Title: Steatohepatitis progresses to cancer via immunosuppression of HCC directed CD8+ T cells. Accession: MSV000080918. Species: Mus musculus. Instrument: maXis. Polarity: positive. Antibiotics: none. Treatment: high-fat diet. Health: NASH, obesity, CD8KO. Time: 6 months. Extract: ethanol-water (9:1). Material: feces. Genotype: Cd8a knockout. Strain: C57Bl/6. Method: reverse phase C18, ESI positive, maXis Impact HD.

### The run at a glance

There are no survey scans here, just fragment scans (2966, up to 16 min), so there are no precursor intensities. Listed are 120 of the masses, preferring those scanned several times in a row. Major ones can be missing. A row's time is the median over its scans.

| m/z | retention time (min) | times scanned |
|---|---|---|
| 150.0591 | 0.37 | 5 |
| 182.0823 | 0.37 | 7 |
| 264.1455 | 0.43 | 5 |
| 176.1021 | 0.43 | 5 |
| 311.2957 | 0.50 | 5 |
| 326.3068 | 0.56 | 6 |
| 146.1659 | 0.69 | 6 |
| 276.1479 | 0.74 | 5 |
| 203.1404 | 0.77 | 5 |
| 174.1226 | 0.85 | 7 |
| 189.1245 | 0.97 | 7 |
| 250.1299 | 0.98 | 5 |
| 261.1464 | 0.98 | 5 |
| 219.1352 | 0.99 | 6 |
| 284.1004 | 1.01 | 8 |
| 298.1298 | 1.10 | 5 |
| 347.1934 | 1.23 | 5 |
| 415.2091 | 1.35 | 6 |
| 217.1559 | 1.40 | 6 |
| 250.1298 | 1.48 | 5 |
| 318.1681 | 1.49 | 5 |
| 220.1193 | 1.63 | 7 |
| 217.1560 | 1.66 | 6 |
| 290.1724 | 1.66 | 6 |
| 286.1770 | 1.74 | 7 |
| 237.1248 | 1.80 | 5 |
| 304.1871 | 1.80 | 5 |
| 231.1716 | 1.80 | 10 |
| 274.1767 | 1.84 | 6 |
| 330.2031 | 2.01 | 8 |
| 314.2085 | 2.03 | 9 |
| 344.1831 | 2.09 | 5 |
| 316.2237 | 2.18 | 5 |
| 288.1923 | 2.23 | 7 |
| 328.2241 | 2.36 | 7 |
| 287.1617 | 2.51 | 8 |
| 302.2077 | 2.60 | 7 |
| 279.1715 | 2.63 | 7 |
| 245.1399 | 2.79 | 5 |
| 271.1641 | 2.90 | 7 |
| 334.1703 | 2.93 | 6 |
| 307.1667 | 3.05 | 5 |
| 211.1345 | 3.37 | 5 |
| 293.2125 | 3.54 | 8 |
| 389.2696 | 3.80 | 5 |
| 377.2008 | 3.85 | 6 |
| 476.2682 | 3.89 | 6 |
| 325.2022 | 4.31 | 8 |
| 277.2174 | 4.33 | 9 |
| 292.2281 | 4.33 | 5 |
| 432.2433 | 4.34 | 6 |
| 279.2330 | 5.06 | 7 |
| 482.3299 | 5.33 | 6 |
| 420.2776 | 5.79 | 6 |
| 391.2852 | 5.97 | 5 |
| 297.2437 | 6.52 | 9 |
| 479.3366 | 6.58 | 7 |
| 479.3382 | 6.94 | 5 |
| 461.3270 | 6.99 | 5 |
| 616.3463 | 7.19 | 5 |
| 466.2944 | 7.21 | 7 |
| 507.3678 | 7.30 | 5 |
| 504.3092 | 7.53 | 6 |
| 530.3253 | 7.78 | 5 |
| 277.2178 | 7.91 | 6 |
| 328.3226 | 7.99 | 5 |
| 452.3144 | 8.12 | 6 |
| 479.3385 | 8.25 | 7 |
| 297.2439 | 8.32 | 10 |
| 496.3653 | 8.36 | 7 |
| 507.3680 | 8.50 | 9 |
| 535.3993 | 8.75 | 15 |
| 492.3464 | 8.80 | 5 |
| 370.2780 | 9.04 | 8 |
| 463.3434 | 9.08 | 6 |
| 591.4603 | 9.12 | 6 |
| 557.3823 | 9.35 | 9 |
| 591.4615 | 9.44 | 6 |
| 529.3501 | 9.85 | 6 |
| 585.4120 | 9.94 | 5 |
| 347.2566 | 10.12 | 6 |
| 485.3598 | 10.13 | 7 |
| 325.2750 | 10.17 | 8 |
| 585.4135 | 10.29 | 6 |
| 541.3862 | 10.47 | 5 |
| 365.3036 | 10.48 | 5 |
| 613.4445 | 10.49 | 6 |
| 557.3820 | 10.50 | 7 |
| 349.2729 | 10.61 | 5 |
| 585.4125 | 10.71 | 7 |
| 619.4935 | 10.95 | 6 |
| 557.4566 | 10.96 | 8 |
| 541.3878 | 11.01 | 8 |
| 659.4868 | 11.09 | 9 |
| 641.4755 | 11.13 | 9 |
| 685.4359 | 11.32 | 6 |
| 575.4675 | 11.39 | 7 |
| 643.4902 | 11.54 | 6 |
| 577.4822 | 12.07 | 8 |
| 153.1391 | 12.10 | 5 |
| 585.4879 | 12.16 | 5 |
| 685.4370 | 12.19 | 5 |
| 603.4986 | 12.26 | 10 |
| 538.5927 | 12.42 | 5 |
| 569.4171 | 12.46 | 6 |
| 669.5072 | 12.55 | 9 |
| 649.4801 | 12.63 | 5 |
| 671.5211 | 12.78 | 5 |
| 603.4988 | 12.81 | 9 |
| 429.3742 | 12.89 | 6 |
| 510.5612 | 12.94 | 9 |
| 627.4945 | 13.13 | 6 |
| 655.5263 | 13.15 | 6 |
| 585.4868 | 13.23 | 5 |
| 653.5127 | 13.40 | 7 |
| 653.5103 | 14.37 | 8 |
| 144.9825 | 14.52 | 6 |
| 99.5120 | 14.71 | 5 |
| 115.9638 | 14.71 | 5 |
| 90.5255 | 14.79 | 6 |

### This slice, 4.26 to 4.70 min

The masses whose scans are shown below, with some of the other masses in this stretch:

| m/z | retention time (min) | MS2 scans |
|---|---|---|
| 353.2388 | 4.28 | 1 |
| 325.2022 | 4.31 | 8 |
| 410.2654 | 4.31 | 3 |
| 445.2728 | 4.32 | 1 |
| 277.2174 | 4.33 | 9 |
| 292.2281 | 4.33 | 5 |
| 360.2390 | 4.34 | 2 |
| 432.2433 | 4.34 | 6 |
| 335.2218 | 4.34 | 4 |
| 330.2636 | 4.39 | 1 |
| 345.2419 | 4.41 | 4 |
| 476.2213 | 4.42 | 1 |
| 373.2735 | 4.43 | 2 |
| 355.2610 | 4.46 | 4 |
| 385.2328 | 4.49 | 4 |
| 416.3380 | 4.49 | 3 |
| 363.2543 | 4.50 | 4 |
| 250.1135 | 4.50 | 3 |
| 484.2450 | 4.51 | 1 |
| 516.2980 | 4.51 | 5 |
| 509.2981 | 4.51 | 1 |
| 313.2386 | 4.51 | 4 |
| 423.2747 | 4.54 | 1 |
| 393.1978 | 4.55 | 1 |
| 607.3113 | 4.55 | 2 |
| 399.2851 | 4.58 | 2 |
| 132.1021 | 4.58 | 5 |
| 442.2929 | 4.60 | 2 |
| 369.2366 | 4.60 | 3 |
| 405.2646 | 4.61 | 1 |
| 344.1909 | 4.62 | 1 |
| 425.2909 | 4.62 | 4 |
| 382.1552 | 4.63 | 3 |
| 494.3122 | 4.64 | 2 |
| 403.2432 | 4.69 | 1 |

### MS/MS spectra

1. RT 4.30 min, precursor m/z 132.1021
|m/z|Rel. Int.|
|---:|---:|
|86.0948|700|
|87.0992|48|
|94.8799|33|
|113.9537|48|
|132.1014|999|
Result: Ion C6H14NO2+, likely [M+H]+ of C6H13NO2; structure open. Estimated probability 0.96.
Structure candidates for C6H13NO2 [M+H]+, most likely first:
  Leucine, CC(C)CC(N)C(=O)O: 0.34
  something else: 0.66
Peak formulas, by exact mass:
  m/z 132.1014 C6H14NO2+ precursor
  m/z 86.0948 C5H12N+ (loss of CH2O2)

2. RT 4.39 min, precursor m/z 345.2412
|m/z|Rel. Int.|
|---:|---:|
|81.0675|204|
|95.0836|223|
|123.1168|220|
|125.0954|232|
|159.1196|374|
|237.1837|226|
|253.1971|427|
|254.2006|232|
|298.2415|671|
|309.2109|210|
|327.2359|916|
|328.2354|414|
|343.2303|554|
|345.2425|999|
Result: Best ion formula, uncertain: C22H33O3+. Much of the strong signal is not assigned to this ion.

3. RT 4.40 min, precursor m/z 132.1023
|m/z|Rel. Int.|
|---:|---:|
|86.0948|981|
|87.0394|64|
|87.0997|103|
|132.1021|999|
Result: Ion C6H14NO2+, likely [M+H]+ of C6H13NO2; structure open. Estimated probability 0.99. Class: Carboxylic acids and derivatives.
Structure candidates for C6H13NO2 [M+H]+, most likely first:
  2-(propylamino)propanoic acid, CCCNC(C)C(=O)O: 0.07
  Leucine, CC(C)CC(N)C(=O)O: 0.07
  something else: 0.86
Peak formulas, by exact mass:
  m/z 132.1021 C6H14NO2+ precursor
  m/z 86.0948 C5H12N+ (loss of CH2O2)

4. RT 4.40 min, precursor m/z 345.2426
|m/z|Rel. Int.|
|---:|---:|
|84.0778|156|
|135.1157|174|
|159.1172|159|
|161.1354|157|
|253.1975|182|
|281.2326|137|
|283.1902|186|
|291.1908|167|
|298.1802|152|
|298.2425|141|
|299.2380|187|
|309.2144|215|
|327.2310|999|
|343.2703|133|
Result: Neutral losses: H2O to 327.2310, CH2O2 to 299.2380. Low-mass fragments fit 159.1172 C12H15+. No formula scored well. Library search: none.

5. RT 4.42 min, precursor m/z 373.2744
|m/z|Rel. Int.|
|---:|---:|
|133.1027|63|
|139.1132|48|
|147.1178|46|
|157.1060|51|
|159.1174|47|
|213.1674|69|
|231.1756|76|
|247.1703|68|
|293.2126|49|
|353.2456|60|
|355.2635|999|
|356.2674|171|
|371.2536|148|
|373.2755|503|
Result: The ion is C24H37O3+. Estimated probability 1.00.
Peak formulas, by exact mass:
  m/z 373.2755 C24H37O3+ precursor
  m/z 355.2635 C24H35O2+ (loss of H2O)
  m/z 293.2126 C18H29O3+ (loss of C6H8)
  m/z 247.1703 C16H23O2+
  m/z 231.1756 C16H23O+
  m/z 159.1174 C12H15+
  m/z 147.1178 C11H15+
  m/z 139.1132 C9H15O+
  m/z 133.1027 C10H13+

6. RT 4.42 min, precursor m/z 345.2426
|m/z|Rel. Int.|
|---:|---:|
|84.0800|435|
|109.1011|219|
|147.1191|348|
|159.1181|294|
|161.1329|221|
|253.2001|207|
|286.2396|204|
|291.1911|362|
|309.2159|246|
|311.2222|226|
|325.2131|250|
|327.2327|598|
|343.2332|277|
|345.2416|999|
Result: Neutral losses: H2O to 327.2327. Low-mass fragments fit 161.1329 C12H17+, 84.0800 C5H10N+. Often a marker: 84.0800 (lysine or pipecolate immonium); isomers are possible. No formula scored well. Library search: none.

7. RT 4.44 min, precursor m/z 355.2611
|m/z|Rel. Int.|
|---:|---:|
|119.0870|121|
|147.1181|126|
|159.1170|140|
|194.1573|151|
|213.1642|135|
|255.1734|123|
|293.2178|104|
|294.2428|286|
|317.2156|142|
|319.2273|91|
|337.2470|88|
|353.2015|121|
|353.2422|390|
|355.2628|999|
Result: The ion is C24H35O2+. A better scan would help confirm this.

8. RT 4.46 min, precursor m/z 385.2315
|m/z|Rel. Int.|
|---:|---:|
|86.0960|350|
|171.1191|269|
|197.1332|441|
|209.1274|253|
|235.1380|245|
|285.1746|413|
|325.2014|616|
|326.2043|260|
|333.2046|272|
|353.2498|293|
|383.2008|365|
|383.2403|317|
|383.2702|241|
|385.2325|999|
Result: Low-mass fragments fit 86.0960 C5H12N+. Often a marker: 86.0960 (leucine or isoleucine immonium); isomers are possible. No formula scored well. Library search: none.

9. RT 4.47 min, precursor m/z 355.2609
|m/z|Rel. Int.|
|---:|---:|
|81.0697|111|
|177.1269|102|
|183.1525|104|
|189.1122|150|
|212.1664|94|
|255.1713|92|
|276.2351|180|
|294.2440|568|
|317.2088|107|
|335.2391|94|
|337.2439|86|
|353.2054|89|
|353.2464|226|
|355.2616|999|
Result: The ion is C24H35O2+. A better scan would help confirm this.

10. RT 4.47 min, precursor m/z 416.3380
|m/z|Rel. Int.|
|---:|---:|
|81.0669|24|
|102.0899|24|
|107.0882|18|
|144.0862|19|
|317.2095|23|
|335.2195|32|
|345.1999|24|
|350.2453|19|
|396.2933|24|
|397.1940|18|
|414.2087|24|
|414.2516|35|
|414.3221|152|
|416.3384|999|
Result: Best ion formula, uncertain: C23H46NO5+. The call may need more than this one scan.

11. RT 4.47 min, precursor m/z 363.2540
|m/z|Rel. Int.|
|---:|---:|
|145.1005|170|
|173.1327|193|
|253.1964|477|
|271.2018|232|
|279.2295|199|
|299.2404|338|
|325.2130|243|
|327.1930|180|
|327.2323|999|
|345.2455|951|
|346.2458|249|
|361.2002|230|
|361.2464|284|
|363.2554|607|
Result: The ion is C22H35O4+. Estimated probability 0.96.
Peak formulas, by exact mass:
  m/z 363.2554 C22H35O4+ precursor
  m/z 345.2455 C22H33O3+ (loss of H2O)
  m/z 327.2323 C22H31O2+ (loss of 2 H2O)
  m/z 279.2295 C18H31O2+ (loss of C4H4O2)
  m/z 253.1964 C19H25+
  m/z 173.1327 C13H17+
  m/z 145.1005 C11H13+

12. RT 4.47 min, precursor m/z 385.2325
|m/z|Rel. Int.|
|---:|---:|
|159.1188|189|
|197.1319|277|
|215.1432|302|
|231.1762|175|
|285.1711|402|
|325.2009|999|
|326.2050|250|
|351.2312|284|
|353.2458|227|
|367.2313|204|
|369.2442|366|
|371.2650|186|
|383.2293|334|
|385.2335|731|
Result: Best ion formula, uncertain: C22H34NaO4+. Another ion of the same compound would help confirm this. Much of the strong signal is not assigned to this ion.

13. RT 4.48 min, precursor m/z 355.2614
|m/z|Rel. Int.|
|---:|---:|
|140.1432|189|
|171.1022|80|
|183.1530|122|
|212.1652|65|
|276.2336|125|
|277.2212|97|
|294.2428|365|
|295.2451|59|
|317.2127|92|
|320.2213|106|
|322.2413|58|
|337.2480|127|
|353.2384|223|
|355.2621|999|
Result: Best ion formula, uncertain: C24H35O2+. A better scan would help confirm this.

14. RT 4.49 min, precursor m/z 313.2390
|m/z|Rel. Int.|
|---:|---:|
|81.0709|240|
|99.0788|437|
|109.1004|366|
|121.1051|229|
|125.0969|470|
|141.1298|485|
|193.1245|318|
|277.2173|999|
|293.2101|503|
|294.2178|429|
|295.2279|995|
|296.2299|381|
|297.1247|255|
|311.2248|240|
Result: Neutral losses: H2O to 295.2279, 2 H2O to 277.2173. Low-mass fragments fit 81.0709 C6H9+. No formula scored well. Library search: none.

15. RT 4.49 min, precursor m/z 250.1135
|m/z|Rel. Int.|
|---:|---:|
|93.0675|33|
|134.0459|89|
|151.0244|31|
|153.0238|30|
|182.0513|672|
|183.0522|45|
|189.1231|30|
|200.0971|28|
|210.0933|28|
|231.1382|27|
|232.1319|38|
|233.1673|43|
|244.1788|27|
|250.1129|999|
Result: Tentatively N-(3-methylbut-2-enyl)-2-methylsulfanyl-7H-purin-6-amine, CSc1nc(NCC=C(C)C)c2[nH]cnc2n1 (C11H15N5S, [M+H]+). A better scan would help confirm this. Estimated probability 0.54.
Structure candidates for C11H15N5S [M+H]+, most likely first:
  N-(3-methylbut-2-enyl)-2-methylsulfanyl-7H-purin-6-amine, CSc1nc(NCC=C(C)C)c2[nH]cnc2n1: 0.54
  something else: 0.46
Peak formulas, by exact mass:
  m/z 250.1129 C11H16N5S+ precursor
  m/z 200.0971 C7H14N5S+ (loss of C4H2)
  m/z 182.0513 C6H8N5S+ (loss of C5H8)
  m/z 153.0238 C5H5N4S+ (loss of C6H11N)
  m/z 134.0459 C5H4N5+

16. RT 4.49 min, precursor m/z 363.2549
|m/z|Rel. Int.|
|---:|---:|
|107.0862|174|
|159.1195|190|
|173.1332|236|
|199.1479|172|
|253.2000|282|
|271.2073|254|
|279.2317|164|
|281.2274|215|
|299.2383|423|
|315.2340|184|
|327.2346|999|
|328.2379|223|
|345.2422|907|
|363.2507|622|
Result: Best ion formula, uncertain: C22H35O4+. Estimated probability 0.87.
Peak formulas, by exact mass:
  m/z 363.2507 C22H35O4+ precursor
  m/z 345.2422 C22H33O3+ (loss of H2O)
  m/z 327.2346 C22H31O2+ (loss of 2 H2O)
  m/z 315.2340 C21H31O2+ (loss of CH4O2)
  m/z 299.2383 C21H31O+ (loss of CH2O2 + H2O)
  m/z 281.2274 C21H29+
  m/z 279.2317 C18H31O2+ (loss of C4H4O2)
  m/z 271.2073 C19H27O+ (loss of C3H8O3)
  m/z 199.1479 C15H19+
  m/z 173.1332 C13H17+
  m/z 107.0862 C8H11+

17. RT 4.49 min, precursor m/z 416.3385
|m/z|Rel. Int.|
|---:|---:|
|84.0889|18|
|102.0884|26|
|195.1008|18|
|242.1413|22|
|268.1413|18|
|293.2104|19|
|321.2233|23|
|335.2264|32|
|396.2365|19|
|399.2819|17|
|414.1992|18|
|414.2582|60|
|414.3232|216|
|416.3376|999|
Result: Formula candidates: C23H46NO5+ 0.09. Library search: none.

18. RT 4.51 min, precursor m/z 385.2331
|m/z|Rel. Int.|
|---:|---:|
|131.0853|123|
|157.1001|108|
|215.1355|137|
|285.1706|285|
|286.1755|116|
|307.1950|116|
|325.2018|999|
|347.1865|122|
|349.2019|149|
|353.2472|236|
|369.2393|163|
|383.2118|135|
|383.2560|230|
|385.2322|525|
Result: Best ion formula, uncertain: C22H34NaO4+. Another ion of the same compound would help confirm this. Much of the strong signal is not assigned to this ion.

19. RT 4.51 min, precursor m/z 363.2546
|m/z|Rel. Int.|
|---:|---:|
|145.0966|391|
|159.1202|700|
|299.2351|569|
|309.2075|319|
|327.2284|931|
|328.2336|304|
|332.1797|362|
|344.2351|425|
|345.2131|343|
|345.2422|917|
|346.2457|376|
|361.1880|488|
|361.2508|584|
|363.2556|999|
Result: Best ion formula, uncertain: C22H35O4+. Much of the strong signal is not assigned to this ion.

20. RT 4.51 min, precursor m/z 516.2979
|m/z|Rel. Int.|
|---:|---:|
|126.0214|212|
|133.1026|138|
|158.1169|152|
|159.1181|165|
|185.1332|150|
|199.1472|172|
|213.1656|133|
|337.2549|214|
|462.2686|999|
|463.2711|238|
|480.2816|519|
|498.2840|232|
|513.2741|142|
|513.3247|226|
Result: Ion C26H46NO7S+, likely [M+H]+ of C26H45NO7S; structure open. Estimated probability 0.91.
Structure candidates for C26H45NO7S [M+H]+, most likely first:
  taurohyocholic acid, CC(CCC(=O)NCCS(=O)(=O)O)C1CCC2C3C(O)C(O)C4CC(O)CCC4(C)C3CCC12C: 0.06
  Taurocholic acid, CC(CCC(=O)NCCS(=O)(=O)O)C1CCC2C3C(O)CC4CC(O)CCC4(C)C3CC(O)C12C: 0.06
  CC(CCC(=O)NCCS(=O)(=O)O)C1CCC2C3(O)CCC4CC(O)CCC4(C)C3CC(O)C12C: 0.05
  something else: 0.83
Peak formulas, by exact mass:
  m/z 498.2840 C26H44NO6S+ (loss of H2O)
  m/z 480.2816 C26H42NO5S+ (loss of 2 H2O)
  m/z 462.2686 C26H40NO4S+ (loss of 3 H2O)
  m/z 199.1472 C15H19+
  m/z 185.1332 C14H17+
  m/z 159.1181 C12H15+
  m/z 158.1169 C8H16NO2+
  m/z 133.1026 C10H13+
  m/z 126.0214 C2H8NO3S+

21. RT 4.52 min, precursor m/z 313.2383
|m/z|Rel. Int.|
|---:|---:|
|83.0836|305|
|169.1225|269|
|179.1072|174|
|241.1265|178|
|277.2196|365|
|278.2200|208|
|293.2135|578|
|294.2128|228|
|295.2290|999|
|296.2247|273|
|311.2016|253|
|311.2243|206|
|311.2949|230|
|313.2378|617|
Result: Best ion formula, uncertain: C18H33O4+.

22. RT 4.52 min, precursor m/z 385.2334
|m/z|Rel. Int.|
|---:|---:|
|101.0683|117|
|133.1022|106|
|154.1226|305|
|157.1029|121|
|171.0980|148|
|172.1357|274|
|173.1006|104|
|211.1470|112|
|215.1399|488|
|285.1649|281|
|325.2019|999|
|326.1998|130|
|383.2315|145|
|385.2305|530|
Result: Best ion formula, uncertain: C22H34NaO4+. Another ion of the same compound would help confirm this. Much of the strong signal is not assigned to this ion.

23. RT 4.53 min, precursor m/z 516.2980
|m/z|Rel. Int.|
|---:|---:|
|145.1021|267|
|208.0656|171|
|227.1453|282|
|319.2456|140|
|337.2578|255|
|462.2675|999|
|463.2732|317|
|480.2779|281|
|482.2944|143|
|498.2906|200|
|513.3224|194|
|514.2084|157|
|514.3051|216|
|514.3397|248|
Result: Taurocholic acid, CC(CCC(=O)NCCS(=O)(=O)O)C1CCC2C3C(O)CC4CC(O)CCC4(C)C3CC(O)C12C or a close isomer (C26H45NO7S, [M+H]+). Estimated probability 0.93.
Structure candidates for C26H45NO7S [M+H]+, most likely first:
  Taurocholic acid, CC(CCC(=O)NCCS(=O)(=O)O)C1CCC2C3C(O)CC4CC(O)CCC4(C)C3CC(O)C12C: 0.44
  CC(CCC(=O)NCCS(=O)(=O)O)C1CCC2C3(O)CCC4CC(O)CCC4(C)C3CC(O)C12C: 0.09
  taurohyocholic acid, CC(CCC(=O)NCCS(=O)(=O)O)C1CCC2C3C(O)C(O)C4CC(O)CCC4(C)C3CCC12C: 0.03
  something else: 0.44
Peak formulas, by exact mass:
  m/z 498.2906 C26H44NO6S+ (loss of H2O)
  m/z 480.2779 C26H42NO5S+ (loss of 2 H2O)
  m/z 462.2675 C26H40NO4S+ (loss of 3 H2O)
  m/z 208.0656 C7H14NO4S+
  m/z 145.1021 C11H13+

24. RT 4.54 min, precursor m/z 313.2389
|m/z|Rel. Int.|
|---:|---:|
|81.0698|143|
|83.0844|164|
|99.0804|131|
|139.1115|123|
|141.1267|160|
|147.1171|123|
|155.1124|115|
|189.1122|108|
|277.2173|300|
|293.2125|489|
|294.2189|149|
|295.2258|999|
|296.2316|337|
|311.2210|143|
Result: Best ion formula, uncertain: C18H33O4+. Estimated probability 0.60.
Peak formulas, by exact mass:
  m/z 295.2258 C18H31O3+ (loss of H2O)
  m/z 277.2173 C18H29O2+ (loss of 2 H2O)
  m/z 189.1122 C9H17O4+
  m/z 147.1171 C11H15+
  m/z 141.1267 C9H17O+
  m/z 139.1115 C9H15O+
  m/z 99.0804 C6H11O+
  m/z 83.0844 C6H11+
  m/z 81.0698 C6H9+

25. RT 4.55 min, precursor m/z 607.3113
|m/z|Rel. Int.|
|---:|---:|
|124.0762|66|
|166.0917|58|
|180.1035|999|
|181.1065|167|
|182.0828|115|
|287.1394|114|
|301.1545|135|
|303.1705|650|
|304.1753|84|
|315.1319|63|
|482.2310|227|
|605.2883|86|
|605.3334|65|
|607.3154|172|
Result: Ion C33H43N4O7+, likely [M+H]+ of C33H42N4O7; structure open. Estimated probability 0.85.
Peak formulas, by exact mass:
  m/z 607.3154 C33H43N4O7+ precursor
  m/z 303.1705 C17H23N2O3+
  m/z 301.1545 C17H21N2O3+
  m/z 287.1394 C16H19N2O3+
  m/z 182.0828 C9H12NO3+
  m/z 180.1035 C10H14NO2+
  m/z 124.0762 C7H10NO+

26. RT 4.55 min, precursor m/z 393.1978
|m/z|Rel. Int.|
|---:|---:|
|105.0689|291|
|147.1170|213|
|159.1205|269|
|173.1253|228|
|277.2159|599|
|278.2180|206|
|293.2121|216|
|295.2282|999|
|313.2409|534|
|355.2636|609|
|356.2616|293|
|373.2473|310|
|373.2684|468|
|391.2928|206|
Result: Neutral losses: SO3 to 313.2409. Low-mass fragments fit 147.1170 C11H15+. No formula scored well. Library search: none.

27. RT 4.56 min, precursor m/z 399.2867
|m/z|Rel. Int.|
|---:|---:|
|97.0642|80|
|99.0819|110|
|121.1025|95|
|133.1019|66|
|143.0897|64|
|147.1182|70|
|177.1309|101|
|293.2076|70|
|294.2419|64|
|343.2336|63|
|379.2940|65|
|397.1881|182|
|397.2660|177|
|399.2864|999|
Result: Low-mass fragments fit 121.1025 C9H13+, 99.0819 C6H11O+. No formula scored well. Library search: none.

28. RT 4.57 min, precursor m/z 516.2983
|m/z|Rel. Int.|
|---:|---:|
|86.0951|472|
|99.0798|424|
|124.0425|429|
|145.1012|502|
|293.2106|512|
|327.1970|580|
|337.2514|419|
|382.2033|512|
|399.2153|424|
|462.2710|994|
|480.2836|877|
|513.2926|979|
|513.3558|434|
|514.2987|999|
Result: Best ion formula, uncertain: C26H46NO7S+. Estimated probability 0.58.
Structure candidates for C26H45NO7S [M+H]+, most likely first:
  CC(CCC(=O)NCCS(=O)(=O)O)C1CCC2C3CC(O)C4CC(O)CCC4(C)C3CC(O)C12C: 0.06
  CC(CCC(=O)NCCS(=O)(=O)O)C1CCC2C3(O)CCC4CC(O)CCC4(C)C3CC(O)C12C: 0.06
  taurohyocholic acid, CC(CCC(=O)NCCS(=O)(=O)O)C1CCC2C3C(O)C(O)C4CC(O)CCC4(C)C3CCC12C: 0.03
  something else: 0.85
Peak formulas, by exact mass:
  m/z 462.2710 C26H40NO4S+ (loss of 3 H2O)
  m/z 382.2033 C20H32NO4S+
  m/z 337.2514 C24H33O+
  m/z 327.1970 C18H31O3S+
  m/z 293.2106 C18H29O3+
  m/z 145.1012 C11H13+
  m/z 124.0425 C3H10NO2S+
  m/z 99.0798 C6H11O+
  m/z 86.0951 C5H12N+

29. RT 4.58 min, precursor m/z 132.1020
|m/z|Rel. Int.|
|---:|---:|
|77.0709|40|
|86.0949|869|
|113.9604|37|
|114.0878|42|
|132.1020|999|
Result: Ion C6H14NO2+, likely [M+H]+ of C6H13NO2; structure open. Estimated probability 0.91.
Structure candidates for C6H13NO2 [M+H]+, most likely first:
  Leucine, CC(C)CC(N)C(=O)O: 0.34
  Isoleucine, CCC(C)C(N)C(=O)O: 0.04
  something else: 0.62
Peak formulas, by exact mass:
  m/z 132.1020 C6H14NO2+ precursor
  m/z 86.0949 C5H12N+ (loss of CH2O2)

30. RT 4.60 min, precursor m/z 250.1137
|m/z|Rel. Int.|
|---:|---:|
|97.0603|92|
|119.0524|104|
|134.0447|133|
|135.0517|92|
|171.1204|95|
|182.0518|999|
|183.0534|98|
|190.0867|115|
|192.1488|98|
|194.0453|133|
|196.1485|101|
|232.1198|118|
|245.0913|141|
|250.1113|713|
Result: Best ion formula, uncertain: C11H16N5S+. A better scan would help confirm this. Much of the strong signal is not assigned to this ion.

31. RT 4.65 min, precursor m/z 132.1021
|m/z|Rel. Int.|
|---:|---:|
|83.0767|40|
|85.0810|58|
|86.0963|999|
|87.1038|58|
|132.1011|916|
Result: Ion C6H14NO2+, likely [M+H]+ of C6H13NO2; structure open. Estimated probability 0.94.
Structure candidates for C6H13NO2 [M+H]+, most likely first:
  Leucine, CC(C)CC(N)C(=O)O: 0.34
  something else: 0.66
Peak formulas, by exact mass:
  m/z 132.1011 C6H14NO2+ precursor
  m/z 86.0963 C5H12N+ (loss of CH2O2)

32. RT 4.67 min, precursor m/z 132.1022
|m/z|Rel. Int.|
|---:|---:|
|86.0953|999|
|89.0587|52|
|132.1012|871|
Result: Ion C6H14NO2+, likely [M+H]+ of C6H13NO2; structure open. A better scan would help confirm this. Estimated probability 0.87.
Structure candidates for C6H13NO2 [M+H]+, most likely first:
  Leucine, CC(C)CC(N)C(=O)O: 0.31
  something else: 0.69
Peak formulas, by exact mass:
  m/z 132.1012 C6H14NO2+ precursor
  m/z 89.0587 C4H9O2+ (loss of C2H5N)
  m/z 86.0953 C5H12N+ (loss of CH2O2)

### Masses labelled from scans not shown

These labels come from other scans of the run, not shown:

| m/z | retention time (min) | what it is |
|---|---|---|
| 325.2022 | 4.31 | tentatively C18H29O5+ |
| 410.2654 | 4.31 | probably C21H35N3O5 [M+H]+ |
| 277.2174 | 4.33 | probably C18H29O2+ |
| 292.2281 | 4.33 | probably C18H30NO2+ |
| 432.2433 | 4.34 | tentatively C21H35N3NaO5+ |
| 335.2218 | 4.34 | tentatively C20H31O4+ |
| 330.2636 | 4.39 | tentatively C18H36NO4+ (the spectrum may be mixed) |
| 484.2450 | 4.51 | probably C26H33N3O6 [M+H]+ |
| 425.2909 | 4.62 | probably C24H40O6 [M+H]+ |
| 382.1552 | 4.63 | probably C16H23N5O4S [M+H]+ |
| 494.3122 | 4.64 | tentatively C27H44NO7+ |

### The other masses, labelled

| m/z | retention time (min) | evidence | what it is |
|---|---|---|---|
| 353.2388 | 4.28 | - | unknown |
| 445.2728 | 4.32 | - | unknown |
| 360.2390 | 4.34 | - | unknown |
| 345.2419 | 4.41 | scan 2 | tentatively C22H33O3+ (the spectrum may be mixed) |
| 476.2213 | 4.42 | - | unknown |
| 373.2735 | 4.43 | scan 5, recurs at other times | C24H37O3+ (perhaps background, or a peak's tail) |
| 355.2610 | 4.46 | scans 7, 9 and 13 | probably C24H35O2+ |
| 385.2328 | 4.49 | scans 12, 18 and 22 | tentatively C22H34NaO4+ (the spectrum may be mixed) |
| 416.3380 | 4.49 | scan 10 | tentatively C23H46NO5+ |
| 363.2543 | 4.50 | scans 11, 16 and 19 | C22H35O4+ |
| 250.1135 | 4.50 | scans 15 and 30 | tentatively N-(3-methylbut-2-enyl)-2-methylsulfanyl-7H-purin-6-amine, C11H15N5S [M+H]+ |
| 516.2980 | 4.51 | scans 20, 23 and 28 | Taurocholic acid or an isomer, C26H45NO7S [M+H]+ |
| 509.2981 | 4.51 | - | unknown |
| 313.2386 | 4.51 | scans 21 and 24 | tentatively C18H33O4+ |
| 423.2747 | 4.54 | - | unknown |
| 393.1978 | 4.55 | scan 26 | unknown |
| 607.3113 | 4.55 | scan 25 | probably C33H42N4O7 [M+H]+ |
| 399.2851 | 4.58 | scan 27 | unknown |
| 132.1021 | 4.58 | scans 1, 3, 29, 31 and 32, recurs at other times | probably C6H13NO2 [M+H]+ (perhaps background, or a peak's tail) |
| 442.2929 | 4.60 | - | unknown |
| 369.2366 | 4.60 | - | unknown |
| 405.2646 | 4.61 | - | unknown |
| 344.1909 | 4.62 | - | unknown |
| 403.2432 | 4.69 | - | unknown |